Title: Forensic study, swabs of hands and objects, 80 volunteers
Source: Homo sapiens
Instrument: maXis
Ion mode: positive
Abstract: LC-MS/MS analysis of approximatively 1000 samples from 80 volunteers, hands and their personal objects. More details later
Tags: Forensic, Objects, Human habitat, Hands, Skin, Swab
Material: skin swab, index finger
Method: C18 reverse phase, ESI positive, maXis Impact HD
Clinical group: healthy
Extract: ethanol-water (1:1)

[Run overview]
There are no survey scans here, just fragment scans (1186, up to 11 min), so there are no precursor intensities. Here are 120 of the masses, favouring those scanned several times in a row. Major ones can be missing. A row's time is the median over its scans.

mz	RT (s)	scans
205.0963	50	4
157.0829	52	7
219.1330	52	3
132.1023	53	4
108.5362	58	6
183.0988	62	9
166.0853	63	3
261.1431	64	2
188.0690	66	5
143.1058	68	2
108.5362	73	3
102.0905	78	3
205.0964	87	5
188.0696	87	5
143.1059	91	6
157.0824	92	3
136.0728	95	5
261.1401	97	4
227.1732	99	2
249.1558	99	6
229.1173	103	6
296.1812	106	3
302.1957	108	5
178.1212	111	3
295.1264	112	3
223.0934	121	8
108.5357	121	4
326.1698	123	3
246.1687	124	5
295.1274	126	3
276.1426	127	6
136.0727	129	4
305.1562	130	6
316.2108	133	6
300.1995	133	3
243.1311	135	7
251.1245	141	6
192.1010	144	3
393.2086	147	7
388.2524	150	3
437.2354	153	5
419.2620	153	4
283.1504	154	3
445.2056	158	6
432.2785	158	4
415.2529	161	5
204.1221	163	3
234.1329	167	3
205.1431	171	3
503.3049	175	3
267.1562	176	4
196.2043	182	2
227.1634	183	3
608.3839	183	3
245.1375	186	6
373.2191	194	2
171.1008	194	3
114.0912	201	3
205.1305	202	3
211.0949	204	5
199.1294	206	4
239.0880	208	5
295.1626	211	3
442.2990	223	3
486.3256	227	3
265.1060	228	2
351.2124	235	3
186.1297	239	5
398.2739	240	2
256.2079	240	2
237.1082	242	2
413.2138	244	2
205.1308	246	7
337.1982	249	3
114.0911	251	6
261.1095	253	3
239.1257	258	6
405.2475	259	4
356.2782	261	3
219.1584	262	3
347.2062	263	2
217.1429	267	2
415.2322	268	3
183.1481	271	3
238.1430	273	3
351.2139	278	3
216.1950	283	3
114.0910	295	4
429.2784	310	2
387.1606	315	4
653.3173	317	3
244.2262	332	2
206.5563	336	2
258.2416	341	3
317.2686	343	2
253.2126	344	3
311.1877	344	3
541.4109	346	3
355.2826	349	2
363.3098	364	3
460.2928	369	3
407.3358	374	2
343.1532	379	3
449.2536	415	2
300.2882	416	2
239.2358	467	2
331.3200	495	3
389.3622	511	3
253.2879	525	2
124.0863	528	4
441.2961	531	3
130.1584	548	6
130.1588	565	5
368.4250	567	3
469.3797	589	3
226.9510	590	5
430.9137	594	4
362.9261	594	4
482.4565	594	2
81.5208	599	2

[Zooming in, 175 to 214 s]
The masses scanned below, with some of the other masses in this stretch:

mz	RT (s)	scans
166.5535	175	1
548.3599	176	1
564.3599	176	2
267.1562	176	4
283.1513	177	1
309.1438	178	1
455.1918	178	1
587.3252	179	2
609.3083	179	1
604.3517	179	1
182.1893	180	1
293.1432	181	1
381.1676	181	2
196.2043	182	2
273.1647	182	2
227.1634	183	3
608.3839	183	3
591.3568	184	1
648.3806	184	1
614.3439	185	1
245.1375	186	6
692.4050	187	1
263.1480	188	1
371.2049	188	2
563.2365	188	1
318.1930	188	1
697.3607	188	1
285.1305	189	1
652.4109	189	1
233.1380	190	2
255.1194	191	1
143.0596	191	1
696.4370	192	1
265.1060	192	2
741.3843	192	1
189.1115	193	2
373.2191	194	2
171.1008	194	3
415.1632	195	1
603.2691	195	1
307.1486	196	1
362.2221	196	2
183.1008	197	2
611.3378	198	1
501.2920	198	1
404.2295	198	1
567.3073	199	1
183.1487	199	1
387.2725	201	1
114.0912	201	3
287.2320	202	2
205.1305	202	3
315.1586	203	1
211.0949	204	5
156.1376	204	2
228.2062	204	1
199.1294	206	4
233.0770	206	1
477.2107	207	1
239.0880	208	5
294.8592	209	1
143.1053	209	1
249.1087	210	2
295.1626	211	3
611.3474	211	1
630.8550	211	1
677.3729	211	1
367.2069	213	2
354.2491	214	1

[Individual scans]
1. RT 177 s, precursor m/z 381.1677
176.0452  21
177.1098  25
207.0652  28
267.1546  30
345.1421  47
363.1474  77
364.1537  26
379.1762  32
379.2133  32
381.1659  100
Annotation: Best ion formula, uncertain: C21H26NaO5+. A better scan would help confirm this. Much of the strong signal is not assigned to this ion.

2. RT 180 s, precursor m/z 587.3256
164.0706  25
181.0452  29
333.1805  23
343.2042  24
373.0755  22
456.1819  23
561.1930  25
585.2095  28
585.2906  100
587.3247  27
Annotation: No confident formula. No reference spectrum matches.

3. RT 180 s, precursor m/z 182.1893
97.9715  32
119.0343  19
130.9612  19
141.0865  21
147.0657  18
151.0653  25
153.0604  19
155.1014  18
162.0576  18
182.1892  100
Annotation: Best ion formula, uncertain: C12H24N+. Much of the strong signal is not assigned to this ion.

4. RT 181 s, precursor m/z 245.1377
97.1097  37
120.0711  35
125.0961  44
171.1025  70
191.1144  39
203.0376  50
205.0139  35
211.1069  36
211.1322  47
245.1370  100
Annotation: No confident formula. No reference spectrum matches.

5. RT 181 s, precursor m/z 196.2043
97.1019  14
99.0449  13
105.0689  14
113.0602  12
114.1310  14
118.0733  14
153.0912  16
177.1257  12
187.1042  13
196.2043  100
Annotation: Best ion formula, uncertain: C13H26N+. A better scan would help confirm this.

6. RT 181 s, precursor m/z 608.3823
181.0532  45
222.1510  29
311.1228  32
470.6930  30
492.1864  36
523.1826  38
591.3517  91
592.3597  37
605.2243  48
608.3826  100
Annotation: Composition C26H58NO14+; not identified further. A better scan would help confirm this.

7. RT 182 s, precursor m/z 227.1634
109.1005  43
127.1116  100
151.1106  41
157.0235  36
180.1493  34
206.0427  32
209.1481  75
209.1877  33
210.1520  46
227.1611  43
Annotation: Composition C13H23O3+; not identified further. Much of the strong signal is not assigned to this ion.

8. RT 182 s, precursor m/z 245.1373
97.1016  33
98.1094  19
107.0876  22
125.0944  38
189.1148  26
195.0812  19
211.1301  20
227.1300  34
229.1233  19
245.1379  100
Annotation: Best ion formula, uncertain: C12H21O5+. Much of the strong signal is not assigned to this ion.

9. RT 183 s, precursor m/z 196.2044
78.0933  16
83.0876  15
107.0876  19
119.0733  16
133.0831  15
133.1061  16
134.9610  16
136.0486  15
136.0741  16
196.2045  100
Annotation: Best ion formula, uncertain: C13H26N+. A better scan would help confirm this. Much of the strong signal is not assigned to this ion.

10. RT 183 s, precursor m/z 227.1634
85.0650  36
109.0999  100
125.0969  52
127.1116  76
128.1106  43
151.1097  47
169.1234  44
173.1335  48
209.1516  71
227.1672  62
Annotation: Formula candidates: C13H23O3+, score 0.75. Under C13H23O3+: fragment formulas: 209.1516 C13H21O2+, 127.1116 C8H15O+, 109.0999 C8H13+, 85.0650 C5H9O+. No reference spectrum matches.

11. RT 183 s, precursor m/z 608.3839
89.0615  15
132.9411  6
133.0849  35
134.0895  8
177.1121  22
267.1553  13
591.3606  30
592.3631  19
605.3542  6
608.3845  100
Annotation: Best structure, with high confidence: HO-PEG13-OH, OCCOCCOCCOCCOCCOCCOCCOCCOCCOCCOCCOCCOCCO (C26H54O14, [M+NH4]+).

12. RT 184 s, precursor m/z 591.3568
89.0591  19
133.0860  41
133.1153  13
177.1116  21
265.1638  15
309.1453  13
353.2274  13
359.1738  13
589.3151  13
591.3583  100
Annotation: Comes out with scan 11, and together they fit one molecule, C26H54O14, as [M+NH4]+ there and [M+H]+ here. Likely HO-PEG13-OH, OCCOCCOCCOCCOCCOCCOCCOCCOCCOCCOCCOCCOCCO (C26H54O14, [M+H]+).

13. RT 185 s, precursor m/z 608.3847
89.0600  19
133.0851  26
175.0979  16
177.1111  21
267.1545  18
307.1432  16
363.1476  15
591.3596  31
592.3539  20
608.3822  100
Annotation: Composition C26H58NO14+; not identified further. A better scan would help confirm this.

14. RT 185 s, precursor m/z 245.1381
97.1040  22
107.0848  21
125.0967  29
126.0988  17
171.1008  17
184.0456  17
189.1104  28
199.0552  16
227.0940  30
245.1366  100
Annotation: Best ion formula, uncertain: C12H21O5+.

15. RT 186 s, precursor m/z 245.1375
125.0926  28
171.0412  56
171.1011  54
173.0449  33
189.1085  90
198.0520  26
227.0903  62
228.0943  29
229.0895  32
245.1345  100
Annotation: No confident formula. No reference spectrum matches.

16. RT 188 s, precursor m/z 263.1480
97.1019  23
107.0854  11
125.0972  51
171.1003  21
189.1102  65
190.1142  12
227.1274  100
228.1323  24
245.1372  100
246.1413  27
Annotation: A weak lead: MG 9:1;O2, C12H22O6, [M+H]+. A better scan would help confirm this. Estimated probability 0.58.
Annotated peaks: m/z 97.1019 C7H13+ loss of C5H10O6; m/z 107.0854 C8H11+; m/z 171.1003 C9H15O3+ loss of C3H8O3; m/z 189.1102 C9H17O4+ loss of C3H6O2; m/z 227.1274 C12H19O4+ loss of 2 H2O; m/z 245.1372 C12H21O5+ loss of H2O

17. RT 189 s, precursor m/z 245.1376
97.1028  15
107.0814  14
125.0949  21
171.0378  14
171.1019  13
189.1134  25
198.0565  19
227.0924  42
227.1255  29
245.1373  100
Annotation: Elutes with scan 16, and together they fit one molecule, C12H22O6, as [M+H]+ there and [M+H-H2O]+ here. That would make the ion C12H21O5+.

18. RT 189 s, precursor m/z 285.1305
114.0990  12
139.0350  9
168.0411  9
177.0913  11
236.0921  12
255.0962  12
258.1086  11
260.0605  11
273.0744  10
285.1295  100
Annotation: Appears at about the same time as scan 16, and together they fit one molecule, C12H22O6, as [M+H]+ there and [M+Na]+ here. That would make the ion C12H22NaO6+.

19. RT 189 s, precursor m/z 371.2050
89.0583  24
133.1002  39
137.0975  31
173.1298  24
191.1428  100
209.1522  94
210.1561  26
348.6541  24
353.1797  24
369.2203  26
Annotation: Composition C19H31O7+; not identified further. Much of the strong signal is not assigned to this ion.

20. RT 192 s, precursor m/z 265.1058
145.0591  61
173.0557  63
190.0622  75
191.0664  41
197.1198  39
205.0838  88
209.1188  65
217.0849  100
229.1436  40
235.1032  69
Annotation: Best ion formula, uncertain: C14H17O5+.

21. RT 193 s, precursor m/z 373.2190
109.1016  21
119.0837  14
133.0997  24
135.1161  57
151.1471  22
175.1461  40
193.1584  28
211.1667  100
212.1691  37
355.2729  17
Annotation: Best ion formula, uncertain: C19H33O7+. A better scan would help confirm this. Much of the strong signal is not assigned to this ion.

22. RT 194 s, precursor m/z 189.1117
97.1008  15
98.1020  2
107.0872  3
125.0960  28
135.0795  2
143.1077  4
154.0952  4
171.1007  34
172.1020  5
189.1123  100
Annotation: Putatively Azelaic acid (C9H16O4, [M+H]+): C(CCCCC(=O)O)CCC(=O)O Shorthand FA 9:1;O2. Stereochemistry is not determined.
Annotated peaks: m/z 97.1008 C7H13+ loss of C2H4O4; m/z 125.0960 C8H13O+ loss of CH2O2 + H2O; m/z 135.0795 C9H11O+ loss of 3 H2O; m/z 171.1007 C9H15O3+ loss of H2O; m/z 189.1123 C9H17O4+ precursor

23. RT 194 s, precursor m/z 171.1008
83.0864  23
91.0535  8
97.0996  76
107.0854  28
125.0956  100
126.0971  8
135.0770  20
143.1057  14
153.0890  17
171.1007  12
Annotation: Comes out with scan 22, and together they fit one molecule, C9H16O4, as [M+H]+ there and [M+H-H2O]+ here. That would make the ion C9H15O3+.
Annotated peaks: m/z 83.0864 C6H11+ loss of C3H4O3; m/z 91.0535 C7H7+; m/z 107.0854 C8H11+ loss of CH2O2 + H2O; m/z 125.0956 C8H13O+ loss of CH2O2; m/z 143.1057 C8H15O2+ loss of CO; m/z 171.1007 C9H15O3+ precursor
Chance of each structure: Azelaic acid, O=C(O)CCCCCCCC(=O)O as [M+H-H2O]+ 4%; 3,3,4-trimethyloxepane-2,7-dione, CC1CCC(=O)OC(=O)C1(C)C as [M+H]+ 3%; CC(=O)C1CC(C(=O)O)C1(C)C as [M+H]+ 3%; other 90%

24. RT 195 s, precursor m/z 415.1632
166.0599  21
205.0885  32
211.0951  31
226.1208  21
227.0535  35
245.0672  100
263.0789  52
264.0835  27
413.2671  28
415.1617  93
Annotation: No confident formula. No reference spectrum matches.

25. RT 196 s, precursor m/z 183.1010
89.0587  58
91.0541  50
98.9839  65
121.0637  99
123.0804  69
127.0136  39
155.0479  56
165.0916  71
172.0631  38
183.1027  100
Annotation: Neutral losses: H2O to 165.0916, C2H4O2 to 123.0804. Fragments with one fitting formula: 165.0916 C10H13O2+, 91.0541 C7H7+, 89.0587 C4H9O2+. Often a marker: 91.0541 (benzyl or tropylium), 89.0587 (polyethylene glycol unit); isomers are possible. No confident formula. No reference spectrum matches.

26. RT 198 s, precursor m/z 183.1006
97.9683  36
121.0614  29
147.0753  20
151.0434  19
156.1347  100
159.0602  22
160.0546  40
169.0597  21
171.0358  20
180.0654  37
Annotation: Best ion formula, uncertain: C10H15O3+. Much of the strong signal is not assigned to this ion.

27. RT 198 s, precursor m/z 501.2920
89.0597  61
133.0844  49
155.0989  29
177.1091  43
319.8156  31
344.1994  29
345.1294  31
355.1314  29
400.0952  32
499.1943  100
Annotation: Fragments with one fitting formula: 89.0597 C4H9O2+. Often a marker: 89.0597 (polyethylene glycol unit); isomers are possible. No confident formula. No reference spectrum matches.

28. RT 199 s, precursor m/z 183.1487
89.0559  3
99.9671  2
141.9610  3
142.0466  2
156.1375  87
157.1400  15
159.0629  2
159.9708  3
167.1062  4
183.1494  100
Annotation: C10H19N2O+; most likely C10H18N2O as [M+H]+. No structure assigned. A better scan would help confirm this. Estimated probability 0.92.
Annotated peaks: m/z 156.1375 C9H18NO+ loss of HCN; m/z 183.1494 C10H19N2O+ precursor

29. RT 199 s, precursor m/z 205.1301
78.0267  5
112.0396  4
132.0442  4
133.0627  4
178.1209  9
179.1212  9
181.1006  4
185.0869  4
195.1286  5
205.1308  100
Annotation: Appears at about the same time as scan 28, and the two masses fit one molecule, C10H18N2O, as [M+H]+ there and [M+Na]+ here. The ion is then C10H18N2NaO+.

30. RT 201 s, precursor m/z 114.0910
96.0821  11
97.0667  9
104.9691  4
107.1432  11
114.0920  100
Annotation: Composition C6H12NO+; not identified further. A better scan would help confirm this.

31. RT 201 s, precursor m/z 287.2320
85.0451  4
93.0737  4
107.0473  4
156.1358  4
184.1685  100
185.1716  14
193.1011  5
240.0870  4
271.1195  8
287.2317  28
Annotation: Likely carboxymethyl-dimethyl-[3-(octanoylamino)propyl]azanium, CCCCCCCC(=O)NCCC[N+](C)(C)CC(=O)[O-] (C15H30N2O3, [M+H]+). A better scan would help confirm this. Estimated probability 0.72.
Annotated peaks: m/z 184.1685 C11H22NO+ (*CCCNC(=O)CCCCCCC); m/z 287.2317 C15H31N2O3+ precursor
Chance of each structure for C15H30N2O3 [M+H]+: carboxymethyl-dimethyl-[3-(octanoylamino)propyl]azanium, CCCCCCCC(=O)NCCC[N+](C)(C)CC(=O)[O-] 72%; other 28%

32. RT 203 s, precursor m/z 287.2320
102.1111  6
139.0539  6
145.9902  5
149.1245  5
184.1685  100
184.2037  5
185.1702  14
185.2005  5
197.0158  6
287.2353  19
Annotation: Best ion formula, uncertain: C15H31N2O3+. Estimated probability 0.56.
Annotated peaks: m/z 184.1685 C11H22NO+ loss of C4H9NO2; m/z 185.2005 C11H25N2+ loss of C4H6O3; m/z 287.2353 C15H31N2O3+ precursor

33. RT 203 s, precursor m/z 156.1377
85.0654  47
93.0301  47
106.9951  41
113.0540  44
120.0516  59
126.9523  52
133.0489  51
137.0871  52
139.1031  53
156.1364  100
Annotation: Best ion formula, uncertain: C9H18NO+. A better scan would help confirm this. Much of the strong signal is not assigned to this ion.

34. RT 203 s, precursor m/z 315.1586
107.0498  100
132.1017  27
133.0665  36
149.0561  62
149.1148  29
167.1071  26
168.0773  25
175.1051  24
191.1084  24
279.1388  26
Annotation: C19H23O4+; most likely C19H22O4 as [M+H]+. No structure assigned. Much of the strong signal is not assigned to this ion.

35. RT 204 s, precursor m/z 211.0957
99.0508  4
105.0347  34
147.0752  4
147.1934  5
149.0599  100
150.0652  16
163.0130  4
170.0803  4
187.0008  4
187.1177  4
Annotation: C11H15O4+; most likely C11H14O4 as [M+H]+. No structure assigned. A better scan would help confirm this. Estimated probability 0.80.
Annotated peaks: m/z 149.0599 C9H9O2+ loss of C2H6O2
Chance of each structure for C11H14O4 [M+H]+: 2-(2-Hydroxyethoxy)ethyl benzoate, O=C(OCCOCCO)c1ccccc1 31%; other 69%

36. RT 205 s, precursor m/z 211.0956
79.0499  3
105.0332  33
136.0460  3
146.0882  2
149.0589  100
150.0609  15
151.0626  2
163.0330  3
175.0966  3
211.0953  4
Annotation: C11H15O4+; most likely C11H14O4 as [M+H]+. No structure assigned. A better scan would help confirm this. Estimated probability 0.78.
Annotated peaks: m/z 105.0332 C7H5O+ loss of C4H10O3; m/z 149.0589 C9H9O2+ loss of C2H6O2; m/z 211.0953 C11H15O4+ precursor
Chance of each structure for C11H14O4 [M+H]+: 2-(2-Hydroxyethoxy)ethyl benzoate, O=C(OCCOCCO)c1ccccc1 36%; other 64%

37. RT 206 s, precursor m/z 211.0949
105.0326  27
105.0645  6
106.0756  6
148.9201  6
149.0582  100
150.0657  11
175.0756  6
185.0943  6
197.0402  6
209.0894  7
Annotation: Best ion formula, uncertain: C11H15O4+. Estimated probability 0.58.
Annotated peaks: m/z 105.0326 C7H5O+ loss of C4H10O3; m/z 149.0582 C9H9O2+ loss of C2H6O2; m/z 175.0756 C11H11O2+ loss of 2 H2O
Chance of each structure for C11H14O4 [M+H]+: 2-(2-Hydroxyethoxy)ethyl benzoate, O=C(OCCOCCO)c1ccccc1 20%; other 80%

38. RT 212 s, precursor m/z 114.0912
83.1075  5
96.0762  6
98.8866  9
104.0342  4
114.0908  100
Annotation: Composition C6H12NO+; not identified further.

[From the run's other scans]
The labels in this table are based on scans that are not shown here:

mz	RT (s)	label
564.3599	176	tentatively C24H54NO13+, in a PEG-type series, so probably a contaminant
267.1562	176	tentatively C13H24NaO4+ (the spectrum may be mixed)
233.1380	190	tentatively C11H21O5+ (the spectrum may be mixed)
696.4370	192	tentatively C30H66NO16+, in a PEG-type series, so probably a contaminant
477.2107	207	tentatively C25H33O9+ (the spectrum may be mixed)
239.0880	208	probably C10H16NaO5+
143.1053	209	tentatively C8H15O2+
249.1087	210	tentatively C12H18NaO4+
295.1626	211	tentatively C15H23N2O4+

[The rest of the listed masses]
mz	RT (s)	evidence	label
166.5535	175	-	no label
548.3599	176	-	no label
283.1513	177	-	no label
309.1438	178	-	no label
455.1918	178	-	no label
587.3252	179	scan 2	no label
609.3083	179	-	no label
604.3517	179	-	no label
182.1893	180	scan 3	tentatively C12H24N+ (the spectrum may be mixed)
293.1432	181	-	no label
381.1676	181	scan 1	tentatively C21H26NaO5+ (the spectrum may be mixed)
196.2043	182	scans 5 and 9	tentatively C13H26N+
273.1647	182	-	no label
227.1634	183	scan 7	probably C13H23O3+ (the spectrum may be mixed)
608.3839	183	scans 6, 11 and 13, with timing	probably [M+NH4]+ of the molecule that gives 591.3568 (likely HO-PEG13-OH), usually a lab contaminant
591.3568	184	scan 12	likely HO-PEG13-OH, C26H54O14 [M+H]+, usually a lab contaminant
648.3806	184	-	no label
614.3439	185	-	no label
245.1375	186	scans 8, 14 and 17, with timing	probably [M+H-H2O]+ of the molecule that gives 263.1480 (tentatively MG 9:1;O2)
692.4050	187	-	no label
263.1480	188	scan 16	tentatively MG 9:1;O2, C12H22O6 [M+H]+
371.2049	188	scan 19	probably C19H31O7+ (the spectrum may be mixed)
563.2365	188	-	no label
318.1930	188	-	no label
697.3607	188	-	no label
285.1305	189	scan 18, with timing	probably [M+Na]+ of the molecule that gives 263.1480 (tentatively MG 9:1;O2)
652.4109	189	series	likely an ethoxylated polymer, in a series with steps of C2H4O
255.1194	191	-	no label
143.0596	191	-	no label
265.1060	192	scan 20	tentatively C14H17O5+
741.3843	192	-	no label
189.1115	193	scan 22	putatively Azelaic acid, C9H16O4 [M+H]+
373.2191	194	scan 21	tentatively C19H33O7+ (the spectrum may be mixed)
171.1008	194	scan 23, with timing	probably [M+H-H2O]+ of the molecule that gives 189.1115 (putatively Azelaic acid)
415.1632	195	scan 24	no label
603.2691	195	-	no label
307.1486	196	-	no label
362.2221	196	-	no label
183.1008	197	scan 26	tentatively C10H15O3+ (the spectrum may be mixed)
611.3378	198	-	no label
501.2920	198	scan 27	no label
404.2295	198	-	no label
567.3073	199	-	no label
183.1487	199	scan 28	probably C10H18N2O [M+H]+
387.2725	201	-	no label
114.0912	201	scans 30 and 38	probably C6H12NO+
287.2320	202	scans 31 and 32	likely carboxymethyl-dimethyl-[3-(octanoylamino)propyl]azanium, C15H30N2O3 [M+H]+, usually a lab contaminant
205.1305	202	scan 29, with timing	probably [M+Na]+ of the molecule that gives 183.1487 (C10H18N2O)
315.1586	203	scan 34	probably C19H22O4 [M+H]+ (the spectrum may be mixed)
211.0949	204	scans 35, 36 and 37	probably C11H14O4 [M+H]+
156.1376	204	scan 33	tentatively C9H18NO+ (the spectrum may be mixed)
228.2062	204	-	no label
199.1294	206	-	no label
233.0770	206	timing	probably [M+Na]+ of the molecule that gives 211.0949 (C11H14O4)
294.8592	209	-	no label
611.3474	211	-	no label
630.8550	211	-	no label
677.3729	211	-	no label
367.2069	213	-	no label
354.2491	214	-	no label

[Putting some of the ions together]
- At 184 s, 2 masses probably come from one molecule, likely HO-PEG13-OH (C26H54O14), usually a lab contaminant: 591.3568 [M+H]+ and 608.3839 [M+NH4]+.
- At 188 s, 3 masses probably come from one molecule, tentatively MG 9:1;O2 (C12H22O6): 263.1480 [M+H]+, 285.1305 [M+Na]+ and 245.1375 [M+H-H2O]+.
- At 193 s, 2 masses probably come from one molecule, putatively Azelaic acid (C9H16O4): 189.1115 [M+H]+ and 171.1008 [M+H-H2O]+.
- At 199 s, 2 masses probably come from one molecule, C10H18N2O: 183.1487 [M+H]+ and 205.1305 [M+Na]+.
- At 204 s, 2 masses probably come from one molecule, C11H14O4: 211.0949 [M+H]+ and 233.0770 [M+Na]+.